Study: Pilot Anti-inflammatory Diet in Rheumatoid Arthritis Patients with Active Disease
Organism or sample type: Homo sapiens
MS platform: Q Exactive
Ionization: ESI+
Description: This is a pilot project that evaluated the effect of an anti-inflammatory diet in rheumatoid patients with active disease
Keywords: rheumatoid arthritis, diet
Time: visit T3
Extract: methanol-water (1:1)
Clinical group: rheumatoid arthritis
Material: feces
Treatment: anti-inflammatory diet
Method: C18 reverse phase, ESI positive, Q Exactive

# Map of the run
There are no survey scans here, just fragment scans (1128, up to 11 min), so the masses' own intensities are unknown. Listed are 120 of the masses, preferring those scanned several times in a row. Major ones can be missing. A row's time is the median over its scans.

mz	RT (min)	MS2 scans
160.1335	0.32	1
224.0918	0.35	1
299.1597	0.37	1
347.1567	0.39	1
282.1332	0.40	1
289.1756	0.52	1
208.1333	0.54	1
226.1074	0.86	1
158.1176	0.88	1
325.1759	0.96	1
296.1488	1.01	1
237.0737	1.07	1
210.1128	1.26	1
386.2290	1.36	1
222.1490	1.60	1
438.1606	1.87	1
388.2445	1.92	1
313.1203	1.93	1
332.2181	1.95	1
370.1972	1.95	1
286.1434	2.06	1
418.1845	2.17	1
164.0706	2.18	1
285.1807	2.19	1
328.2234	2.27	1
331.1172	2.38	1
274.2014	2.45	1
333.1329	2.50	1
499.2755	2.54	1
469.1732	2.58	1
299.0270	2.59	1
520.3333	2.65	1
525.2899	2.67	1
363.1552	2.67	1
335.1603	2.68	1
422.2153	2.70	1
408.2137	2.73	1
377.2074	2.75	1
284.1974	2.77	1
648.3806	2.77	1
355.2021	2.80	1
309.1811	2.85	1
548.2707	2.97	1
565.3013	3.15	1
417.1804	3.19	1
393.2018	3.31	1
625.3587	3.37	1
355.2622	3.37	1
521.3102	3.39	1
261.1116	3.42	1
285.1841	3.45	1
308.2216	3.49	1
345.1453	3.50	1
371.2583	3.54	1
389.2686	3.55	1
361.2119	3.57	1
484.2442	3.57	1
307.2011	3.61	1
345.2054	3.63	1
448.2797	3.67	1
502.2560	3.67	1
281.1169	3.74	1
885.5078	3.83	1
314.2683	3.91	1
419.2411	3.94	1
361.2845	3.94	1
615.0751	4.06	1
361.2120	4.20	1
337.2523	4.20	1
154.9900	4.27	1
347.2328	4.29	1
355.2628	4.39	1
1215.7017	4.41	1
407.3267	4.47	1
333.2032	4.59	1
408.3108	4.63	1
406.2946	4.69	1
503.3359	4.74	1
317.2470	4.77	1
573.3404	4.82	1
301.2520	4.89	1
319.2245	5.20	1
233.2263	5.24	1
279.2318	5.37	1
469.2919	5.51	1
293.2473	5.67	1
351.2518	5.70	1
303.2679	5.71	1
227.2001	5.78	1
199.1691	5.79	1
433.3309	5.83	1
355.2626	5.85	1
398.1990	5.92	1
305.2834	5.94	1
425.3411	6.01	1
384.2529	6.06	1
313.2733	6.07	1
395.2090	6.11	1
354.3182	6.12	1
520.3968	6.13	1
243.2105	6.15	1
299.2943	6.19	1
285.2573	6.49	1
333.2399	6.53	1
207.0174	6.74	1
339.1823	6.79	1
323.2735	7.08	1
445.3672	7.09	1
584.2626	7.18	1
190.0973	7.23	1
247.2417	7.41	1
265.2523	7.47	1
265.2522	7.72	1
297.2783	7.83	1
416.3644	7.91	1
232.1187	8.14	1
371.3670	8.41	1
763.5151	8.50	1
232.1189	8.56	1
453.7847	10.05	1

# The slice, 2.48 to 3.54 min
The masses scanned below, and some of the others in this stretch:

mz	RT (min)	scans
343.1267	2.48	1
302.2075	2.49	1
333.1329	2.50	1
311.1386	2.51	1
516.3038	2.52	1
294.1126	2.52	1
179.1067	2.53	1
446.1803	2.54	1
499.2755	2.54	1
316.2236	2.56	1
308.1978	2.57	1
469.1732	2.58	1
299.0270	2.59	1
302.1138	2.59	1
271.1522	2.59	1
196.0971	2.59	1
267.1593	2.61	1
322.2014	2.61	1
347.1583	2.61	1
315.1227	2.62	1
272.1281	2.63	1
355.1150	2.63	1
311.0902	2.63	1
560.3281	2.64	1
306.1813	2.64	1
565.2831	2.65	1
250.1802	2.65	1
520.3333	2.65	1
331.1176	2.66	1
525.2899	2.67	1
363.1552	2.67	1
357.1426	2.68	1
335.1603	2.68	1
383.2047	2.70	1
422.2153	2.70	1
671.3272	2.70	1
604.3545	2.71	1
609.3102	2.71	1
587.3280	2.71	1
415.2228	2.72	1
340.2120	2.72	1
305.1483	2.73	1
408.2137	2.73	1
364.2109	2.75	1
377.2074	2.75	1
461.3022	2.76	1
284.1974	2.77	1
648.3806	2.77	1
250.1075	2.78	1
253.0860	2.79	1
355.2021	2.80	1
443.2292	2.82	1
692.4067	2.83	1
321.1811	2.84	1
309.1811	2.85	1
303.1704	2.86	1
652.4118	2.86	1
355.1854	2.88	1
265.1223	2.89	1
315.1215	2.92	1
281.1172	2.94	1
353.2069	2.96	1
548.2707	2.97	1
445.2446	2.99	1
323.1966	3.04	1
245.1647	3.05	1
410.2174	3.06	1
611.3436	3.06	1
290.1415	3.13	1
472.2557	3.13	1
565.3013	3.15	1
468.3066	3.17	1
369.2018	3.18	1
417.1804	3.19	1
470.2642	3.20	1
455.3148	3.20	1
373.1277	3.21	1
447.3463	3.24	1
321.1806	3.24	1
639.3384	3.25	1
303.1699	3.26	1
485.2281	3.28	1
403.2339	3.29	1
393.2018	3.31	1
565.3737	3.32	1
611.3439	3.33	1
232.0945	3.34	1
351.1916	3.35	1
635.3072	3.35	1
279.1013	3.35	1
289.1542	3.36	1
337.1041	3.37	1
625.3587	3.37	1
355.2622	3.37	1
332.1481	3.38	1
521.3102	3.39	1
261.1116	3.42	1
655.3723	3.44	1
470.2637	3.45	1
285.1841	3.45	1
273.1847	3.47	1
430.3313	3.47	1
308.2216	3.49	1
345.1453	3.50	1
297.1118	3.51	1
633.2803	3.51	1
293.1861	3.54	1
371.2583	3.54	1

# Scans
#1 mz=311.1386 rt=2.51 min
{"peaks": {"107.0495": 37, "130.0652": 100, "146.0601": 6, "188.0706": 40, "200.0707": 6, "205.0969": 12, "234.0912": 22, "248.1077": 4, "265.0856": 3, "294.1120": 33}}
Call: [M+H]+ of C18H18N2O3; a weak lead is O=C(O)C(Cc1c[nH]c2ccccc12)NCc1ccc(O)cc1 or something close to it. (p = 0.52).
Peak formulas, by exact mass:
107.0495: C7H7O+
130.0652: C9H8N+
146.0601: C9H8NO+
188.0706: C11H10NO2+
200.0707: C12H10NO2+
205.0969: C11H13N2O2+
234.0912: C16H12NO+
248.1077: C17H14NO+
294.1120: C18H16NO3+
Ranked candidates for C18H18N2O3 [M+H]+:
O=C(O)C(Cc1c[nH]c2ccccc12)NCc1ccc(O)cc1: 31%
other: 69%

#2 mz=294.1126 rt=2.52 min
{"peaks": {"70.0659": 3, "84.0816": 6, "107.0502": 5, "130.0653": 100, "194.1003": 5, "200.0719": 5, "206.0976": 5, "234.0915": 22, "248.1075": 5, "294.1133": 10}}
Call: Elutes with scan 1, and together they fit one molecule, C18H18N2O3, as [M+H]+ there and [M+H-NH3]+ here. That would make the ion C18H16NO3+.
Peak formulas, by exact mass:
107.0502: C7H7O+
130.0653: C9H8N+
200.0719: C12H10NO2+
206.0976: C15H12N+
234.0915: C16H12NO+
248.1075: C17H14NO+
294.1133: C18H16NO3+ precursor

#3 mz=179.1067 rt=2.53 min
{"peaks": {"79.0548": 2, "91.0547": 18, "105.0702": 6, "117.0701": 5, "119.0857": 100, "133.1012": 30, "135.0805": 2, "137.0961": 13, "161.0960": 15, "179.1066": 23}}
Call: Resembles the [M+H-H2O]+ spectrum of 3-hydroxy-4,6-nonadienoic acid (CCC=CC=CC(O)CC(=O)O, m/z 153.0910); the precursor differs by +C2H2. That gives C11H15O2+. Suggests C2H2 more (two carbons and a double bond). The link is tentative.
Peak formulas, by exact mass:
79.0548: C6H7+
91.0547: C7H7+
105.0702: C8H9+
117.0701: C9H9+
119.0857: C9H11+
133.1012: C10H13+
135.0805: C9H11O+
137.0961: C9H13O+
161.0960: C11H13O+
179.1066: C11H15O2+ precursor

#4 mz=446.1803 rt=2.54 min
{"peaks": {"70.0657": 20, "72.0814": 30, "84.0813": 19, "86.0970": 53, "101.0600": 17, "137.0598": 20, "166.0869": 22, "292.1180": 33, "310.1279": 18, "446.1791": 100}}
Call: Fragments with one fitting formula: 166.0869 C9H12NO2+, 101.0600 C5H9O2+, 86.0970 C5H12N+, 84.0813 C5H10N+, 72.0814 C4H10N+, 70.0657 C4H8N+. Possible markers: 86.0970 (leucine or isoleucine immonium), 84.0813 (lysine or pipecolate immonium), 70.0657 (proline immonium).

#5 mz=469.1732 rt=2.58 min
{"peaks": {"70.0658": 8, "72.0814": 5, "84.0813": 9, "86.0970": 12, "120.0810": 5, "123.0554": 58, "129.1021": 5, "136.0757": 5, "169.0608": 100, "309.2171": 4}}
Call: Ranked ion formulas (unconfirmed): C22H30ClN2O7+ 0.12. Fragments with one fitting formula: 169.0608 C7H9N2O3+, 123.0554 C6H7N2O+, 120.0810 C8H10N+, 86.0970 C5H12N+, 84.0813 C5H10N+, 72.0814 C4H10N+, 70.0658 C4H8N+.

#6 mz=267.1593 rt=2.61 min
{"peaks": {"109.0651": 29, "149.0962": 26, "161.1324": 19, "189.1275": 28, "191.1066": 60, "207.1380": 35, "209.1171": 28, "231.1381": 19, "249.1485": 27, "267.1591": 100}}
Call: Ion formula C15H23O4+; adduct and structure open. (p = 1.00).
Peak formulas, by exact mass:
109.0651: C7H9O+
149.0962: C10H13O+
161.1324: C12H17+
189.1275: C13H17O+
191.1066: C12H15O2+
207.1380: C13H19O2+
209.1171: C12H17O3+
231.1381: C15H19O2+
249.1485: C15H21O3+
267.1591: C15H23O4+ precursor

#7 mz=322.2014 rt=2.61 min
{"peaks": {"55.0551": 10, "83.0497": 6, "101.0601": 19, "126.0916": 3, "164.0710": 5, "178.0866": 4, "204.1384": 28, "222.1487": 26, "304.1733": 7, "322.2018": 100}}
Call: Ion formula C18H28NO4+; adduct and structure open. (p = 0.98).
Peak formulas, by exact mass:
55.0551: C4H7+
83.0497: C5H7O+
101.0601: C5H9O2+
126.0916: C7H12NO+
164.0710: C9H10NO2+
178.0866: C10H12NO2+
204.1384: C13H18NO+
222.1487: C13H20NO2+
322.2018: C18H28NO4+ precursor

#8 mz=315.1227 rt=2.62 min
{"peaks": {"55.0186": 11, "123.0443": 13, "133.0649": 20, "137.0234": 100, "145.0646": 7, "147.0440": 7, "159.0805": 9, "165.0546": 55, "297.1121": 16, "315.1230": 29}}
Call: Ion formula C18H19O5+; adduct and structure open. (p = 0.99).
Peak formulas, by exact mass:
55.0186: C3H3O+
123.0443: C7H7O2+
133.0649: C9H9O+
137.0234: C7H5O3+
145.0646: C10H9O+
147.0440: C9H7O2+
159.0805: C11H11O+
165.0546: C9H9O3+
297.1121: C18H17O4+
315.1230: C18H19O5+ precursor

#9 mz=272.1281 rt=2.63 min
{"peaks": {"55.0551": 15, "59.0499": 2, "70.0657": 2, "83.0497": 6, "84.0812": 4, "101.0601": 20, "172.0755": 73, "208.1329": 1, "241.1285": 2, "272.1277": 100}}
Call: Ion formula C16H18NO3+; adduct and structure open. (p = 1.00).
Peak formulas, by exact mass:
55.0551: C4H7+
83.0497: C5H7O+
84.0812: C5H10N+
101.0601: C5H9O2+
172.0755: C11H10NO+
272.1277: C16H18NO3+ precursor

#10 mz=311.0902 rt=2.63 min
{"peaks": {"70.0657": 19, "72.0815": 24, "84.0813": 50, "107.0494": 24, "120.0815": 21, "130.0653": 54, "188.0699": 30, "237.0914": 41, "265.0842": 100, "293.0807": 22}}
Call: Neutral losses: H2O to 293.0807, C2H2O3 to 237.0914. Fragments with one fitting formula: 130.0653 C9H8N+, 120.0815 C8H10N+, 107.0494 C7H7O+, 84.0813 C5H10N+, 70.0657 C4H8N+. Possible markers: 130.0653 (indole methylene), 120.0815 (phenylalanine immonium), 84.0813 (lysine or pipecolate immonium).

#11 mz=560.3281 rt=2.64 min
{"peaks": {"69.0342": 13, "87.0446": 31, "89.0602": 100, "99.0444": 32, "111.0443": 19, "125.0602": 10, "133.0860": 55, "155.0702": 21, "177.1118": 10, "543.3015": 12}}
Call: Likely formula C24H46O13 ([M+NH4]+, ion C24H50NO13+). (p = 0.98).
Peak formulas, by exact mass:
69.0342: C4H5O+
87.0446: C4H7O2+
89.0602: C4H9O2+
99.0444: C5H7O2+
111.0443: C6H7O2+
125.0602: C7H9O2+
133.0860: C6H13O3+
155.0702: C8H11O3+
177.1118: C8H17O4+
543.3015: C24H47O13+

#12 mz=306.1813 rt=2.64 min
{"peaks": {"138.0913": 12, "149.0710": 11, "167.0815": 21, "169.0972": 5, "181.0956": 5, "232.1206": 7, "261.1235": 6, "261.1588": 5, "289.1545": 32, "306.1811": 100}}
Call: Ion formula probably C16H24N3O3+. (p = 0.86).
Peak formulas, by exact mass:
138.0913: C8H12NO+
149.0710: C8H9N2O+
167.0815: C8H11N2O2+
169.0972: C8H13N2O2+
232.1206: C13H16N2O2+•
261.1235: C14H17N2O3+
289.1545: C16H21N2O3+
306.1811: C16H24N3O3+ precursor

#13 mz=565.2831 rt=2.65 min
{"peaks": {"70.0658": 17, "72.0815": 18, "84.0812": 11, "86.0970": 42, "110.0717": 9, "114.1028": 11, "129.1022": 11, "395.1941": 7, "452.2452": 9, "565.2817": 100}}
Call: Elutes with scan 11, and together they fit one molecule, C24H46O13, as [M+NH4]+ there and [M+Na]+ here. Going by this scan only: Fragments with one fitting formula: 129.1022 C6H13N2O+, 114.1028 C5H12N3+, 110.0717 C5H8N3+, 86.0970 C5H12N+, 84.0812 C5H10N+. Possible markers: 110.0717 (histidine immonium), 86.0970 (leucine or isoleucine immonium), 84.0812 (lysine or pipecolate immonium).

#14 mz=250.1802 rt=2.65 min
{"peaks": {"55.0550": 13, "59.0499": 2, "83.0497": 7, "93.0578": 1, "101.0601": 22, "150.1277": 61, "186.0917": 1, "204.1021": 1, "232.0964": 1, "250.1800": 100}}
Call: Ion formula C15H24NO2+; adduct and structure open. (p = 1.00).
Peak formulas, by exact mass:
55.0550: C4H7+
83.0497: C5H7O+
101.0601: C5H9O2+
150.1277: C10H16N+
250.1800: C15H24NO2+ precursor

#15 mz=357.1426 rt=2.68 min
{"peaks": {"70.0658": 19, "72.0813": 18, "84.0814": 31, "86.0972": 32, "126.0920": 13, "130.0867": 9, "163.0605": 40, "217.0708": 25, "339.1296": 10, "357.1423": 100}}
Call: Ion formula probably C17H22N2NaO5+. This ion alone may not settle the call. (p = 0.71).
Peak formulas, by exact mass:
70.0658: C4H8N+
72.0813: C4H10N+
84.0814: C5H10N+
86.0972: C5H12N+
126.0920: C7H12NO+
130.0867: C6H12NO2+
163.0605: C6H11O5+
217.0708: C10H12NNaO3+•
357.1423: C17H22N2NaO5+ precursor

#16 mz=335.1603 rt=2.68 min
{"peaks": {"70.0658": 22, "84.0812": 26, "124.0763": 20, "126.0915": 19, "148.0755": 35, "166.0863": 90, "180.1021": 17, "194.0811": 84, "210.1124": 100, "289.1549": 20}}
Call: Likely formula C17H22N2O5 ([M+H]+, ion C17H23N2O5+). (p = 0.70).
Peak formulas, by exact mass:
70.0658: C4H8N+
84.0812: C5H10N+
124.0763: C7H10NO+
126.0915: C7H12NO+
148.0755: C9H10NO+
166.0863: C9H12NO2+
180.1021: C10H14NO2+
194.0811: C10H12NO3+
210.1124: C11H16NO3+
289.1549: C16H21N2O3+

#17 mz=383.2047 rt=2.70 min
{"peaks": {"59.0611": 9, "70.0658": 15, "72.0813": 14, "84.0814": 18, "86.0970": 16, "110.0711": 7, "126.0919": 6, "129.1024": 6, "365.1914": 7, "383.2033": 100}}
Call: Ranked ion formulas (unconfirmed): C14H32N4O6P+ 0.72. The first would be C14H31N4O6P as [M+H]+. Under C14H32N4O6P+: assigned product ions: 129.1024 C6H13N2O+, 126.0919 C7H12NO+, 110.0711 C5H8N3+, 86.0970 C5H12N+, 84.0814 C5H10N+, 72.0813 C4H10N+, 70.0658 C4H8N+, 59.0611 C2H7N2+.

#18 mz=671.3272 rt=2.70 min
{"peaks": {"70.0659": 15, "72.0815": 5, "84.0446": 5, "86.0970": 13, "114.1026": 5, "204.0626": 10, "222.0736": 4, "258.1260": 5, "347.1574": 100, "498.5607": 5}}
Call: Fragments with one fitting formula: 114.1026 C5H12N3+, 86.0970 C5H12N+.

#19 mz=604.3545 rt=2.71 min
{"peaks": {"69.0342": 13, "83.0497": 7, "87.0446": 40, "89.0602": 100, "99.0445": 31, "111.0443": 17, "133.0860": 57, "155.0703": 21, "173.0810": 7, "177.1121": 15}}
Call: Likely formula C26H50O14 ([M+NH4]+, ion C26H54NO14+). (p = 0.97).
Peak formulas, by exact mass:
69.0342: C4H5O+
83.0497: C5H7O+
87.0446: C4H7O2+
89.0602: C4H9O2+
99.0445: C5H7O2+
111.0443: C6H7O2+
133.0860: C6H13O3+
155.0703: C8H11O3+
173.0810: C8H13O4+
177.1121: C8H17O4+

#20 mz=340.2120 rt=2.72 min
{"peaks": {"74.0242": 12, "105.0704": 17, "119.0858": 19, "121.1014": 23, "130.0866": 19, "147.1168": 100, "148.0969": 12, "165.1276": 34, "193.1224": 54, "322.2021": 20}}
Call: Ion formula C18H30NO5+; adduct and structure open. (p = 0.99).
Peak formulas, by exact mass:
74.0242: C2H4NO2+
105.0704: C8H9+
119.0858: C9H11+
121.1014: C9H13+
130.0866: C6H12NO2+
147.1168: C11H15+
148.0969: C6H14NO3+
165.1276: C11H17O+
193.1224: C12H17O2+
322.2021: C18H28NO4+

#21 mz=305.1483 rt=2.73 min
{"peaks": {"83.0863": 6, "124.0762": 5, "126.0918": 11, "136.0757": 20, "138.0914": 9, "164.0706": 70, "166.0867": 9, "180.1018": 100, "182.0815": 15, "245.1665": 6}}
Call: Ion formula probably C16H21N2O4+. (p = 0.73).
Peak formulas, by exact mass:
83.0863: C6H11+
124.0762: C7H10NO+
126.0918: C7H12NO+
136.0757: C8H10NO+
138.0914: C8H12NO+
164.0706: C9H10NO2+
166.0867: C9H12NO2+
180.1018: C10H14NO2+
182.0815: C9H12NO3+

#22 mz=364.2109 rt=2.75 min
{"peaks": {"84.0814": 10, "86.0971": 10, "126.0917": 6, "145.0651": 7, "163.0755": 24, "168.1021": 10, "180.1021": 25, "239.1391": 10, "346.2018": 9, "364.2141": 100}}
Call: Ion formula C20H30NO5+; adduct and structure open. (p = 0.93).
Peak formulas, by exact mass:
84.0814: C5H10N+
86.0971: C5H12N+
126.0917: C7H12NO+
145.0651: C10H9O+
163.0755: C10H11O2+
168.1021: C9H14NO2+
180.1021: C10H14NO2+
346.2018: C20H28NO4+
364.2141: C20H30NO5+ precursor

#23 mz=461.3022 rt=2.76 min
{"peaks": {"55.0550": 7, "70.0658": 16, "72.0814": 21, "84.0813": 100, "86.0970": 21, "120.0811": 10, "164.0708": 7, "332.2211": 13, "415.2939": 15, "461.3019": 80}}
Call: Fragments with one fitting formula: 120.0811 C8H10N+, 86.0970 C5H12N+, 84.0813 C5H10N+, 72.0814 C4H10N+, 70.0658 C4H8N+. Possible markers: 86.0970 (leucine or isoleucine immonium), 84.0813 (lysine or pipecolate immonium), 70.0658 (proline immonium).

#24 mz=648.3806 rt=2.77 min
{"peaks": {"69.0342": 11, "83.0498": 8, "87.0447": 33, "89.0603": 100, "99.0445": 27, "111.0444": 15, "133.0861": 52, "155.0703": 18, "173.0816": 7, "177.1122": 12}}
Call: Likely formula C28H54O15 ([M+NH4]+, ion C28H58NO15+). (p = 0.97).
Peak formulas, by exact mass:
69.0342: C4H5O+
83.0498: C5H7O+
87.0447: C4H7O2+
89.0603: C4H9O2+
99.0445: C5H7O2+
111.0444: C6H7O2+
133.0861: C6H13O3+
155.0703: C8H11O3+
173.0816: C8H13O4+
177.1122: C8H17O4+
Ranked candidates for C28H54O15 [M+NH4]+:
OCCOCCOCCOCCOCCOCCOC1COC2C(OCCOCCOCCOCCOCCO)COC12 (in silico): 14%
other: 86%

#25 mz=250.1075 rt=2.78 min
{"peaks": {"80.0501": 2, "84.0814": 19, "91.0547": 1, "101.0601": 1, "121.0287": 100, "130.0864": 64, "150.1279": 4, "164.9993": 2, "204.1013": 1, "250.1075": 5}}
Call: Ion formula C13H16NO4+; adduct and structure open. (p = 1.00).
Peak formulas, by exact mass:
84.0814: C5H10N+
121.0287: C7H5O2+
130.0864: C6H12NO2+
250.1075: C13H16NO4+ precursor

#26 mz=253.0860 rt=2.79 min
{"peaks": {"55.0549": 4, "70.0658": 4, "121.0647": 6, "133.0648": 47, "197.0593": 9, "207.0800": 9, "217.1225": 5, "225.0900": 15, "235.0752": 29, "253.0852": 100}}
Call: Ion formula C16H13O3+; adduct and structure open. (p = 1.00).
Peak formulas, by exact mass:
55.0549: C4H7+
121.0647: C8H9O+
133.0648: C9H9O+
197.0593: C13H9O2+
207.0800: C15H11O+
235.0752: C16H11O2+
253.0852: C16H13O3+ precursor

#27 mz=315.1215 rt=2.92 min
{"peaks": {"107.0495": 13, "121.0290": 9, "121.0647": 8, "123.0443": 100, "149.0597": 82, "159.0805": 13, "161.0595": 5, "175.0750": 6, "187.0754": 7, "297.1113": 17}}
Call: Likely formula C18H18O5 ([M+H]+, ion C18H19O5+). (p = 0.97). Class: Furanoid lignans.
Peak formulas, by exact mass:
107.0495: C7H7O+
121.0290: C7H5O2+
121.0647: C8H9O+
123.0443: C7H7O2+
149.0597: C9H9O2+
159.0805: C11H11O+
161.0595: C10H9O2+
175.0750: C11H11O2+
187.0754: C12H11O2+
Ranked candidates for C18H18O5 [M+H]+:
6'-Hydroxyenterolactone, O=C1OCC(Cc2cc(O)ccc2O)C1Cc1cccc(O)c1: 6%
4-Hydroxyenterolactone, O=C1OCC(Cc2cccc(O)c2)C1Cc1ccc(O)c(O)c1: 5%
2'-Hydroxyenterolactone, O=C1OCC(Cc2cccc(O)c2O)C1Cc1cccc(O)c1: 5%
4'-Hydroxyenterolactone, O=C1OCC(Cc2ccc(O)c(O)c2)C1Cc1cccc(O)c1: 4%
other: 80%

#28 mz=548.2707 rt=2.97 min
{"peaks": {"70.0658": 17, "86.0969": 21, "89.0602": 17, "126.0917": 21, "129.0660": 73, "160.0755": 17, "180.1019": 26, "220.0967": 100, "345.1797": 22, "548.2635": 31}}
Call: Ranked ion formulas (unconfirmed): C26H38N5O8+ 0.12. Fragments with one fitting formula: 129.0660 C5H9N2O2+, 126.0917 C7H12NO+, 89.0602 C4H9O2+, 86.0969 C5H12N+, 70.0658 C4H8N+. Possible markers: 89.0602 (polyethylene glycol unit), 86.0969 (leucine or isoleucine immonium), 70.0658 (proline immonium).

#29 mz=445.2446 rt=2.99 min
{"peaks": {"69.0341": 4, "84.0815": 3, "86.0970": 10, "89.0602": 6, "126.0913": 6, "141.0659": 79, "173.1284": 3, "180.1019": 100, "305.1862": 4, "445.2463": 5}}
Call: Ion formula probably C23H33N4O5+. This ion alone may not settle the call. (p = 0.59).
Peak formulas, by exact mass:
86.0970: C5H12N+
126.0913: C7H12NO+
141.0659: C6H9N2O2+
180.1019: C10H14NO2+
305.1862: C17H25N2O3+
445.2463: C23H33N4O5+ precursor

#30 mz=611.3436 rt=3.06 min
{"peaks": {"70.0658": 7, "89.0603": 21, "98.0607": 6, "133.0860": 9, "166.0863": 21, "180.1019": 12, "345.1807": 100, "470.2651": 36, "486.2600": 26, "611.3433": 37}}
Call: Likely formula C33H46N4O7 ([M+H]+, ion C33H47N4O7+). (p = 0.85).
Peak formulas, by exact mass:
70.0658: C4H8N+
98.0607: C5H8NO+
166.0863: C9H12NO2+
180.1019: C10H14NO2+
345.1807: C19H25N2O4+
470.2651: C26H36N3O5+
486.2600: C26H36N3O6+
611.3433: C33H47N4O7+ precursor
Ranked candidates for C33H46N4O7 [M+H]+:
CCC1C(C=C2NC(Cc3[nH]c(CC4NC(=O)C(C(C)O)=C4C)c(C)c3CCC(=O)O)=C(CCC(=O)O)C2C)NC(=O)C1C: 9%
CCC1C(CC2=NC(Cc3[nH]c(CC4NC(=O)C(CCO)=C4C)c(C)c3CCC(=O)O)C(CCC(=O)O)=C2C)NC(=O)C1C (in silico): 7%
CCC1=C(C)C(Cc2[nH]c(Cc3[nH]c(CC4NC(=O)C(C)C4CCO)c(C)c3CCC(=O)O)c(CCC(=O)O)c2C)NC1=O (in silico): 4%
other: 80%

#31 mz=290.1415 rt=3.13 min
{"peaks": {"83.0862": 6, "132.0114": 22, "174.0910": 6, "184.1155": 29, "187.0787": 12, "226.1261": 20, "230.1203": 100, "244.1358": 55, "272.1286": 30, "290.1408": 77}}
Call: Neutral losses: CH2O2 to 244.1358, C2H4O2 to 230.1203, CH2O2 + H2O to 226.1261. Fragments with one fitting formula: 83.0862 C6H11+.

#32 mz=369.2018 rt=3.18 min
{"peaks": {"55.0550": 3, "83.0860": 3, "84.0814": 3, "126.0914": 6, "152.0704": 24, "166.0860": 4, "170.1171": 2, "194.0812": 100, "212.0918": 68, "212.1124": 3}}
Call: Ranked ion formulas (unconfirmed): C18H29N2O6+ 0.62. The first would be C18H28N2O6 as [M+H]+. Under C18H29N2O6+: peaks explained: 212.0918 C10H14NO4+, 194.0812 C10H12NO3+, 166.0860 C9H12NO2+, 152.0704 C8H10NO2+, 126.0914 C7H12NO+.

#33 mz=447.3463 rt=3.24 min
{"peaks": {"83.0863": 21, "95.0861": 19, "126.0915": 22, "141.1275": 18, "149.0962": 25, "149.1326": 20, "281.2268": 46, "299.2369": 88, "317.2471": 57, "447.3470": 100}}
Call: Fragments with one fitting formula: 149.1326 C11H17+, 149.0962 C10H13O+, 141.1275 C9H17O+, 126.0915 C7H12NO+, 95.0861 C7H11+, 83.0863 C6H11+.

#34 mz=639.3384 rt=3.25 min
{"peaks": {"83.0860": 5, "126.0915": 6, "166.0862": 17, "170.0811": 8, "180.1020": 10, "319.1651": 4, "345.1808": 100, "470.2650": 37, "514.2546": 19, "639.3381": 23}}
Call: Likely formula C34H46N4O8 ([M+H]+, ion C34H47N4O8+). (p = 0.88). Class: Tetrapyrroles and derivatives.
Peak formulas, by exact mass:
83.0860: C6H11+
126.0915: C7H12NO+
166.0862: C9H12NO2+
170.0811: C8H12NO3+
180.1020: C10H14NO2+
319.1651: C17H23N2O4+
345.1808: C19H25N2O4+
470.2650: C26H36N3O5+
514.2546: C27H36N3O7+
639.3381: C34H47N4O8+ precursor

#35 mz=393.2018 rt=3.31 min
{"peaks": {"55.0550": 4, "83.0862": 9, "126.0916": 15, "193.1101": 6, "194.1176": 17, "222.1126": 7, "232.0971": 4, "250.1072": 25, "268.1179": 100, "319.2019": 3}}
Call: Ion formula probably C20H29N2O6+. (p = 0.78).
Peak formulas, by exact mass:
55.0550: C4H7+
83.0862: C6H11+
126.0916: C7H12NO+
194.1176: C11H16NO2+
222.1126: C12H16NO3+
250.1072: C13H16NO4+
268.1179: C13H18NO5+

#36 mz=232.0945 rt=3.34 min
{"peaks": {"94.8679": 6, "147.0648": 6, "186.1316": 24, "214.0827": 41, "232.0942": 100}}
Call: Ion formula C11H15NNaO3+; adduct and structure open. This ion alone may not settle the call.

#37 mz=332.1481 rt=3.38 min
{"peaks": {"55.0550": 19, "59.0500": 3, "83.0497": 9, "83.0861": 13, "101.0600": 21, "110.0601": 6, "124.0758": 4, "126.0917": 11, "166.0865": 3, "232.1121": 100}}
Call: Ranked ion formulas (unconfirmed): C18H22NO5+ 0.90. The first would be C18H21NO5 as [M+H]+. Under C18H22NO5+: fragments: 232.1121 C17H14N+, 126.0917 C7H12NO+, 124.0758 C7H10NO+, 110.0601 C6H8NO+, 101.0600 C5H9O2+, 83.0861 C6H11+, 83.0497 C5H7O+, 55.0550 C4H7+.

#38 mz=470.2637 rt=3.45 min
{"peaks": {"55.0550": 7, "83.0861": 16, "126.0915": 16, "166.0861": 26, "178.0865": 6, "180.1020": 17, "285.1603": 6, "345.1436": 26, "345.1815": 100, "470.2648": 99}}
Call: Fragments with one fitting formula: 126.0915 C7H12NO+, 83.0861 C6H11+.

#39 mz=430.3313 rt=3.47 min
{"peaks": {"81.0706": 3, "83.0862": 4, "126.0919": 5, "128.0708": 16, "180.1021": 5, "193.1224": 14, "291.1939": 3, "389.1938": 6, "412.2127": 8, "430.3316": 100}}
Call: Ion formula probably C27H44NO3+. (p = 0.88).
Peak formulas, by exact mass:
81.0706: C6H9+
83.0862: C6H11+
126.0919: C7H12NO+
128.0708: C6H10NO2+
180.1021: C10H14NO2+
193.1224: C12H17O2+
430.3316: C27H44NO3+ precursor

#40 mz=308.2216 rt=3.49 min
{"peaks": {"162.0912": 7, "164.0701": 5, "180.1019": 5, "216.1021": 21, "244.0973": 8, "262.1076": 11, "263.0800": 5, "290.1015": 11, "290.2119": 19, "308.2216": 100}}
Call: Ion formula probably C18H30NO3+. This scan alone may not settle the call.

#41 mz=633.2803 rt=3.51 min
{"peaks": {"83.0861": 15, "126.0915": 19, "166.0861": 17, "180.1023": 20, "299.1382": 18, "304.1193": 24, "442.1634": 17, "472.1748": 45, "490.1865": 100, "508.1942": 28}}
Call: Fragments with one fitting formula: 126.0915 C7H12NO+, 83.0861 C6H11+.

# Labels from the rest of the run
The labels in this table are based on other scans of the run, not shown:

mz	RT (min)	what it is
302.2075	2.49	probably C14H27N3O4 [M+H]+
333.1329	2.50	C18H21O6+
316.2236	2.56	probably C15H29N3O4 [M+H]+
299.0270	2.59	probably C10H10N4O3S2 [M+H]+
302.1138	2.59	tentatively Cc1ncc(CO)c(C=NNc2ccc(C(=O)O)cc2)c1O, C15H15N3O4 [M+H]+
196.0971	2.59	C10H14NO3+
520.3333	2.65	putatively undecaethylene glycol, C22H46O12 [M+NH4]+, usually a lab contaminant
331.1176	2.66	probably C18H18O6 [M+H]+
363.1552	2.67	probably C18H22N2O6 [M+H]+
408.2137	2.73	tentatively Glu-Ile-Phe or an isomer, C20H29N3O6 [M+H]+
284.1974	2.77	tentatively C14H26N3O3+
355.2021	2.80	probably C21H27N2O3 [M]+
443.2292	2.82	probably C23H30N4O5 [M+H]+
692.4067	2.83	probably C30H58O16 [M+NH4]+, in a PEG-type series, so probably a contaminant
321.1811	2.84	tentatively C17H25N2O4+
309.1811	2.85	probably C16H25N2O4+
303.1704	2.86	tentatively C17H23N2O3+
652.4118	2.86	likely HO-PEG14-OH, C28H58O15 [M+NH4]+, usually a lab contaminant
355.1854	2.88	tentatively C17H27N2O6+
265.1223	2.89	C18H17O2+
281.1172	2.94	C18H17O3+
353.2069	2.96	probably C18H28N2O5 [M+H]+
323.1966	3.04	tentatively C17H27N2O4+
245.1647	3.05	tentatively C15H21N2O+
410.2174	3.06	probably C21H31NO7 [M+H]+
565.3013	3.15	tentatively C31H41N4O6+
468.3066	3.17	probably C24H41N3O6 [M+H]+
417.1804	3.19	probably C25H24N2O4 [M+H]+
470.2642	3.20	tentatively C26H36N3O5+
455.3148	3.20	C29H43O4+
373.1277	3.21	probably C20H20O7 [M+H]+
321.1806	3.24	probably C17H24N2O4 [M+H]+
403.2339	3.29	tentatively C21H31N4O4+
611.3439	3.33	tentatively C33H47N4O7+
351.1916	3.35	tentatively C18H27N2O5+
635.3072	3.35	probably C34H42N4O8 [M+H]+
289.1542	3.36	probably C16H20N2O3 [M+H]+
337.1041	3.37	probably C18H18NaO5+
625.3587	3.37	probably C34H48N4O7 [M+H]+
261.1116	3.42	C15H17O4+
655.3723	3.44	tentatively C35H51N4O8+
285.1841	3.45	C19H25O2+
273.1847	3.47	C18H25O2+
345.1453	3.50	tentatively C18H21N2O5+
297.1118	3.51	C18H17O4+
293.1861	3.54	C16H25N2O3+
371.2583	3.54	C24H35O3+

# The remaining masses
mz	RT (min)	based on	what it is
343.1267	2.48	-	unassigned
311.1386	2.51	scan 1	tentatively O=C(O)C(Cc1c[nH]c2ccccc12)NCc1ccc(O)cc1 or an isomer, C18H18N2O3 [M+H]+
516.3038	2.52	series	probably a PEG-type polymer or detergent, in a series with steps of C2H4O
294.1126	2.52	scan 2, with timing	probably [M+H-NH3]+ of the molecule that gives 311.1386 (tentatively O=C(O)C(Cc1c[nH]c2ccccc12)NCc1ccc(O)cc1 or an isomer)
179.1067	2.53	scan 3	C11H15O2+
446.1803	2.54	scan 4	unassigned
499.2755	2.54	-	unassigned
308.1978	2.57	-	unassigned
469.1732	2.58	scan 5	unassigned
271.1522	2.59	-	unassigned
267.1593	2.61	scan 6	C15H23O4+
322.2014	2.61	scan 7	C18H28NO4+
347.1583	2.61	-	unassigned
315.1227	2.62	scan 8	C18H19O5+
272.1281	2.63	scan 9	C16H18NO3+
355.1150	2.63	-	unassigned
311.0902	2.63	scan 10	unassigned
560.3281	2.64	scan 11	probably C24H46O13 [M+NH4]+, in a PEG-type series, so probably a contaminant
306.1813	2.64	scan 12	tentatively C16H24N3O3+
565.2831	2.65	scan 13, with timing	probably [M+Na]+ of the molecule that gives 560.3281 (C24H46O13), in a PEG-type series, so probably a contaminant
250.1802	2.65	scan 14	C15H24NO2+
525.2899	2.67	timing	probably [M+Na]+ of the molecule that gives 520.3333 (putatively undecaethylene glycol), usually a lab contaminant
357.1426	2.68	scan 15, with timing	probably [M+Na]+ of the molecule that gives 335.1603 (C17H22N2O5)
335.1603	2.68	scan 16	probably C17H22N2O5 [M+H]+
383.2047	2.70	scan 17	unassigned
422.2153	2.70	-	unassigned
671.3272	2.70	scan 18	unassigned
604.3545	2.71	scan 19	probably C26H50O14 [M+NH4]+, in a PEG-type series, so probably a contaminant
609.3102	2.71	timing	probably [M+Na]+ of the molecule that gives 604.3545 (C26H50O14), in a PEG-type series, so probably a contaminant
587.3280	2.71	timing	probably [M+H]+ of the molecule that gives 604.3545 (C26H50O14), in a PEG-type series, so probably a contaminant
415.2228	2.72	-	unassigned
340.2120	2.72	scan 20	C18H30NO5+
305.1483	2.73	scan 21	tentatively C16H21N2O4+
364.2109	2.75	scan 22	C20H30NO5+
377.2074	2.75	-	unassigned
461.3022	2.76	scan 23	unassigned
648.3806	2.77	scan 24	probably C28H54O15 [M+NH4]+, in a PEG-type series, so probably a contaminant
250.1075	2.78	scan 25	C13H16NO4+
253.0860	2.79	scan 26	C16H13O3+
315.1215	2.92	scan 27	probably C18H18O5 [M+H]+
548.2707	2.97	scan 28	unassigned
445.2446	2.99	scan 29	tentatively C23H33N4O5+
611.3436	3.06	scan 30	probably C33H46N4O7 [M+H]+
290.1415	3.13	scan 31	unassigned
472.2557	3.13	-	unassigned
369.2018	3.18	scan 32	unassigned
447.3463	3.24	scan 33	unassigned
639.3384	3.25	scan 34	probably C34H46N4O8 [M+H]+
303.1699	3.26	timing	probably [M+H-H2O]+ of the molecule that gives 321.1806 (C17H24N2O4)
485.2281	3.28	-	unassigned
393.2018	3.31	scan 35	tentatively C20H29N2O6+
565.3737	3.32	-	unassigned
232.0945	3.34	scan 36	probably C11H15NNaO3+
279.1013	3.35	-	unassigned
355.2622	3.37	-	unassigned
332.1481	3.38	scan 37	unassigned
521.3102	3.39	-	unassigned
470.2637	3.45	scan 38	unassigned
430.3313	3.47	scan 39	tentatively C27H44NO3+
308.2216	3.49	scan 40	tentatively C18H30NO3+
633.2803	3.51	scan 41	unassigned

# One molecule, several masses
- At 2.51 min, 2 masses probably come from one molecule, tentatively O=C(O)C(Cc1c[nH]c2ccccc12)NCc1ccc(O)cc1 or an isomer (C18H18N2O3): 311.1386 [M+H]+ and 294.1126 [M+H-NH3]+.
- At 2.64 min, 2 masses probably come from one molecule, C24H46O13, in a PEG-type series, so probably a contaminant: 560.3281 [M+NH4]+ and 565.2831 [M+Na]+.
- At 2.65 min, 2 masses probably come from one molecule, putatively undecaethylene glycol (C22H46O12), usually a lab contaminant: 520.3333 [M+NH4]+ and 525.2899 [M+Na]+.
- At 2.68 min, 2 masses probably come from one molecule, C17H22N2O5: 335.1603 [M+H]+ and 357.1426 [M+Na]+.
- At 2.71 min, 3 masses probably come from one molecule, C26H50O14, in a PEG-type series, so probably a contaminant: 604.3545 [M+NH4]+, 587.3280 [M+H]+ and 609.3102 [M+Na]+.
- At 3.24 min, 2 masses probably come from one molecule, C17H24N2O4: 321.1806 [M+H]+ and 303.1699 [M+H-H2O]+.